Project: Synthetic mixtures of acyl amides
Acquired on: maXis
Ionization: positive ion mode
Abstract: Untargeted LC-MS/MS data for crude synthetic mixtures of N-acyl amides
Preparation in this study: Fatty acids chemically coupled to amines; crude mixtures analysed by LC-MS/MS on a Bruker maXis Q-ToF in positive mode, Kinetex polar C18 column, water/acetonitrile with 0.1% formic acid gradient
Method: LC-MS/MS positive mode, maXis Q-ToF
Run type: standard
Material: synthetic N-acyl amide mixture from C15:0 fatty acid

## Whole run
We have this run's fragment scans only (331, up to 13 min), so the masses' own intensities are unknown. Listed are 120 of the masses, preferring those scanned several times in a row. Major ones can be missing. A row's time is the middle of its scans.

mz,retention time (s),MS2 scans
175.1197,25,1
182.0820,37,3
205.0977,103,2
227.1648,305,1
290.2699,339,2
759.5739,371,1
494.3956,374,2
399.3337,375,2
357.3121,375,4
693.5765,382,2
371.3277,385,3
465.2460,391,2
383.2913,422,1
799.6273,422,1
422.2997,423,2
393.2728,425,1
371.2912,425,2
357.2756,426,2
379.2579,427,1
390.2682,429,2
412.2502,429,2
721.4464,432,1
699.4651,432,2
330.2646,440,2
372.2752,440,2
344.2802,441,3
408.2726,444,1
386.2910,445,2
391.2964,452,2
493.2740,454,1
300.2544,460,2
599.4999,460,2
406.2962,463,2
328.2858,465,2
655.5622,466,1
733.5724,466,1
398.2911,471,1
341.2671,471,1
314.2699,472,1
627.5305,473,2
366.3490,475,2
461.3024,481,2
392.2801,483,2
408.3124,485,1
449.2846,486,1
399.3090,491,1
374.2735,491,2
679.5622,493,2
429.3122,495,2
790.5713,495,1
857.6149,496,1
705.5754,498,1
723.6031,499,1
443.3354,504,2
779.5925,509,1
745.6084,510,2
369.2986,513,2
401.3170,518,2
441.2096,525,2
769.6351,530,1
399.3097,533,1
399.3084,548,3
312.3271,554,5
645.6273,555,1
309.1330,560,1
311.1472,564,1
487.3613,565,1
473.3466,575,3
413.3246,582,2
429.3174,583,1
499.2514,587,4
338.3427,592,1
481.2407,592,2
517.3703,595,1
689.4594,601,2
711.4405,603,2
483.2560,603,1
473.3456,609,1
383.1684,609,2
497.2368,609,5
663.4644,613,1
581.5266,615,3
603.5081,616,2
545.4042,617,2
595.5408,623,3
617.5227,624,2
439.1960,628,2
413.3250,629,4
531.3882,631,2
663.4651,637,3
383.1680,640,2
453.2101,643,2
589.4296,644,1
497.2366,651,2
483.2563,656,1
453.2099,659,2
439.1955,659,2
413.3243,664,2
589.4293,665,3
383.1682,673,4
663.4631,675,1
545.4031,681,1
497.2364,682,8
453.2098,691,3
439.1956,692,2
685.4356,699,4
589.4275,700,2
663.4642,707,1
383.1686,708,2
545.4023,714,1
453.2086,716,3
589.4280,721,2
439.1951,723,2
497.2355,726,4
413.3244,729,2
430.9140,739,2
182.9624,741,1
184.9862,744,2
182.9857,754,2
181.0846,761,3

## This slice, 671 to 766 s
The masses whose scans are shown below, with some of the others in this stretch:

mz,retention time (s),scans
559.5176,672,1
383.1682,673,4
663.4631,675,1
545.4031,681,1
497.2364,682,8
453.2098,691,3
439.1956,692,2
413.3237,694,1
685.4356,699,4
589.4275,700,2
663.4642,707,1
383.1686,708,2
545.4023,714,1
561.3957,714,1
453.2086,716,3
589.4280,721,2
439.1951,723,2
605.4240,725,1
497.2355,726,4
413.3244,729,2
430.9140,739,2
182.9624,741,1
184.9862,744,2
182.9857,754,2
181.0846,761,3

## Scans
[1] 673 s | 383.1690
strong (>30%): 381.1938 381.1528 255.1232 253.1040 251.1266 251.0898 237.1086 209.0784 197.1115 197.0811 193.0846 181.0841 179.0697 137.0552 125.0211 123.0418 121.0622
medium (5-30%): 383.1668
C17H28NaO8+; most likely C17H28O8 as [M+Na]+. No structure assigned.
Peak formulas, by exact mass: 121.0622 C6H10NaO+; 125.0211 C4H6NaO3+; 181.0841 C8H14NaO3+; 193.0846 C9H14NaO3+; 197.0811 C10H13O4+; 209.0784 C9H14NaO4+; 251.0898 C11H16NaO5+; 251.1266 C12H20NaO4+; 255.1232 C13H19O5+; 383.1668 C17H28NaO8+ precursor

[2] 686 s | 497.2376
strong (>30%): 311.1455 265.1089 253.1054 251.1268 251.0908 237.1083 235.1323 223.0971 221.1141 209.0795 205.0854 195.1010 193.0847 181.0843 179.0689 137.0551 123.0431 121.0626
Composition C23H38NaO10+; not identified further. A better scan would help confirm this.

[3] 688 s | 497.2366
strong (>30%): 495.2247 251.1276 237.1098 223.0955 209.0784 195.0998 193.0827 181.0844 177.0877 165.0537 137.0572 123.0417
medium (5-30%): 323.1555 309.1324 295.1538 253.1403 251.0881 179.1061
C23H38NaO10+; most likely C23H38O10 as [M+Na]+. No structure assigned. A better scan would help confirm this.
Peak formulas, by exact mass: 137.0572 C6H10NaO2+; 165.0537 C7H10NaO3+; 181.0844 C8H14NaO3+; 195.0998 C9H16NaO3+; 209.0784 C9H14NaO4+; 223.0955 C10H16NaO4+; 237.1098 C11H18NaO4+; 309.1324 C14H22NaO6+

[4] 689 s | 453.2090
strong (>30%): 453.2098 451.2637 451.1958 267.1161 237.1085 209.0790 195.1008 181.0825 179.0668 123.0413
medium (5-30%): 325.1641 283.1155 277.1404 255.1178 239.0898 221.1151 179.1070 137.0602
Tentative composition C21H34NaO9+. A better scan would help confirm this.

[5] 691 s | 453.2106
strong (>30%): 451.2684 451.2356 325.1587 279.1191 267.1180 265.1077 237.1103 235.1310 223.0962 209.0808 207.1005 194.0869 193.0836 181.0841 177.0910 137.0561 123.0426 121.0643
C21H34NaO9+; most likely C21H34O9 as [M+Na]+. No structure assigned.
Peak formulas, by exact mass: 121.0643 C8H9O+; 177.0910 C11H13O2+; 181.0841 C8H14NaO3+; 193.0836 C9H14NaO3+; 207.1005 C10H16NaO3+; 209.0808 C11H13O4+; 235.1310 C12H20NaO3+; 237.1103 C11H18NaO4+; 265.1077 C14H17O5+

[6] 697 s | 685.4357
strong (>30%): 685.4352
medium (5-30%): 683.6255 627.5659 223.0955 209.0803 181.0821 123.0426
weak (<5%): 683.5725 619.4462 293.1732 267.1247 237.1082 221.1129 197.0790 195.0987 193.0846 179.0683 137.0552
Tentative composition C42H63NaO4P+. This ion alone may not settle the call.

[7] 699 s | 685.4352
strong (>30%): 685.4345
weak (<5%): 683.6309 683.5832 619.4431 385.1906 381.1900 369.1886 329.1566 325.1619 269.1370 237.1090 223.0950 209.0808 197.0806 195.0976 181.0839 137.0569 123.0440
Tentative composition C42H63NaO4P+. This ion alone may not settle the call.

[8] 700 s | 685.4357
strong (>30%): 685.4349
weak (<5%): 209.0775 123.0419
Composition C42H63NaO4P+; not identified further. This ion alone may not settle the call.

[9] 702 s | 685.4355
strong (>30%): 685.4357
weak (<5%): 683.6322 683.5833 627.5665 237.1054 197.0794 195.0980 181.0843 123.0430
Tentative composition C42H63NaO4P+. This ion alone may not settle the call.

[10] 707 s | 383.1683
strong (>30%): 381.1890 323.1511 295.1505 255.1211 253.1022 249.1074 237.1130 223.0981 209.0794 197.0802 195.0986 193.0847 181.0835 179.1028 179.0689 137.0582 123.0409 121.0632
C17H28NaO8+; most likely C17H28O8 as [M+Na]+. No structure assigned.
Peak formulas, by exact mass: 121.0632 C6H10NaO+; 137.0582 C6H10NaO2+; 179.0689 C8H12NaO3+; 181.0835 C8H14NaO3+; 193.0847 C9H14NaO3+; 209.0794 C9H14NaO4+; 223.0981 C12H15O4+; 237.1130 C13H17O4+; 255.1211 C11H20NaO5+

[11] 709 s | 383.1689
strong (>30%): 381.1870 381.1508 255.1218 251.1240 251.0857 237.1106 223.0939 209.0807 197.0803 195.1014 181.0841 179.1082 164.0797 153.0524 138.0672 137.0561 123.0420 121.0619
C17H28NaO8+; most likely C17H28O8 as [M+Na]+. No structure assigned. A better scan would help confirm this.
Peak formulas, by exact mass: 121.0619 C6H10NaO+; 138.0672 C8H10O2+•; 153.0524 C6H10NaO3+; 179.1082 C11H15O2+; 181.0841 C8H14NaO3+; 195.1014 C11H15O3+; 209.0807 C11H13O4+; 223.0939 C10H16NaO4+; 237.1106 C11H18NaO4+; 255.1218 C11H20NaO5+

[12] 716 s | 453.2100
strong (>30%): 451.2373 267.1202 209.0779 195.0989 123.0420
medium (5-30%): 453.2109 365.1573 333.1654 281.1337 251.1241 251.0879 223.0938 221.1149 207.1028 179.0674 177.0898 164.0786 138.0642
Tentative composition C21H34NaO9+. A better scan would help confirm this.

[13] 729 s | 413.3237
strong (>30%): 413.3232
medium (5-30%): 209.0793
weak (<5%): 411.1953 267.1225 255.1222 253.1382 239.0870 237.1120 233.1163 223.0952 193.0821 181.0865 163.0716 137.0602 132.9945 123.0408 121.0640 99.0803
By mass alone: 137.0602 C8H9O2+, 99.0803 C6H11O+. No formula scored well. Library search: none.

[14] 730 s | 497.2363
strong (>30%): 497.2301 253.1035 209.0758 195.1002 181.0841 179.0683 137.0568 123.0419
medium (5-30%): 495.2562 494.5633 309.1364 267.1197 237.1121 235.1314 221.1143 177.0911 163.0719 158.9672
C23H38NaO10+; most likely C23H38O10 as [M+Na]+. No structure assigned. A better scan would help confirm this.
Peak formulas, by exact mass: 137.0568 C6H10NaO2+; 177.0911 C11H13O2+; 179.0683 C8H12NaO3+; 181.0841 C8H14NaO3+; 195.1002 C9H16NaO3+; 235.1314 C12H20NaO3+; 237.1121 C13H17O4+

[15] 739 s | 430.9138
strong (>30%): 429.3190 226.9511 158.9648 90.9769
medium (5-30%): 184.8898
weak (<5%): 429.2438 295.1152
Likely salt cluster ion.

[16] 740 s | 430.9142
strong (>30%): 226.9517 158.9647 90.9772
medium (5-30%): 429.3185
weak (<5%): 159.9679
Likely salt cluster ion.

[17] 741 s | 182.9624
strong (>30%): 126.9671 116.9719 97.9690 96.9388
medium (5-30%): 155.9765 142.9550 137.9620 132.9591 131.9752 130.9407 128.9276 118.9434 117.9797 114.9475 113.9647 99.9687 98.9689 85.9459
Likely inorganic or metal-containing ion.

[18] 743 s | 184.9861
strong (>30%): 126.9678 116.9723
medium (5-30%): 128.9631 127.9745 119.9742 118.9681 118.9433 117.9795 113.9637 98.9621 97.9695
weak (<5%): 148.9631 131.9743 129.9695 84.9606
Likely inorganic or metal-containing ion.

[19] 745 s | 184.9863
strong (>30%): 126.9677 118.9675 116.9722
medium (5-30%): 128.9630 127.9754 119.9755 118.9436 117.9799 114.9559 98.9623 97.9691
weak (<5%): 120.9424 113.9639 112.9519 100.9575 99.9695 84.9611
Likely inorganic or metal-containing ion.

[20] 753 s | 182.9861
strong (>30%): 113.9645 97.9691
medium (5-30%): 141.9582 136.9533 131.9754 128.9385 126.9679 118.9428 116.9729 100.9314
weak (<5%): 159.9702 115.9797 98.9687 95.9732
Likely inorganic or metal-containing ion.

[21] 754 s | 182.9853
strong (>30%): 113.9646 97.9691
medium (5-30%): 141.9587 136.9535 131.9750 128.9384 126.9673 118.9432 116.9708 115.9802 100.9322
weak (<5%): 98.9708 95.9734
Likely inorganic or metal-containing ion.

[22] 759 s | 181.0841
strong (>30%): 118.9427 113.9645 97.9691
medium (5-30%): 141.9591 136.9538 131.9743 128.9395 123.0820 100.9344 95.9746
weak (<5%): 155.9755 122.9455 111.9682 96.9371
Likely inorganic or metal-containing ion.

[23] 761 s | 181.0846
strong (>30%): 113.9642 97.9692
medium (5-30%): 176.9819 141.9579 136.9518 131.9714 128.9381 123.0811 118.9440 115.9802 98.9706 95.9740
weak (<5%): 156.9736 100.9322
Likely inorganic or metal-containing ion.

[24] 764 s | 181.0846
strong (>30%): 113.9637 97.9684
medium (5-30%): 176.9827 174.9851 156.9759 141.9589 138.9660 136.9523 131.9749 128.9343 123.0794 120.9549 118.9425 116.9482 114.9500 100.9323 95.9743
Likely inorganic or metal-containing ion.

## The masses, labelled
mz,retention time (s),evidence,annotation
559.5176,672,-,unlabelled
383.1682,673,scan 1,probably C17H28O8 [M+Na]+
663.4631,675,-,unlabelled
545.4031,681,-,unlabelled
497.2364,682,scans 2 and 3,probably C23H38O10 [M+Na]+
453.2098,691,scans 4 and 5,probably C21H34O9 [M+Na]+
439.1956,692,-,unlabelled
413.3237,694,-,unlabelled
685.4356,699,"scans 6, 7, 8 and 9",tentatively C42H63NaO4P+
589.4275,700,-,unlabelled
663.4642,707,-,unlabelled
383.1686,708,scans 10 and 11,probably C17H28O8 [M+Na]+
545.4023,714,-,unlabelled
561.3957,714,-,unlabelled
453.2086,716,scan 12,tentatively C21H34NaO9+
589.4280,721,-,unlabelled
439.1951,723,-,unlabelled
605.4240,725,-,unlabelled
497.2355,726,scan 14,probably C23H38O10 [M+Na]+
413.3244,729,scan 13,unlabelled
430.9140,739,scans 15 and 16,probably a salt cluster ion
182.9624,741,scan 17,probably an inorganic or metal-containing ion
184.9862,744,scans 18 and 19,probably an inorganic or metal-containing ion
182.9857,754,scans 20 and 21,probably an inorganic or metal-containing ion
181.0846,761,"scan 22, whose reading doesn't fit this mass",unlabelled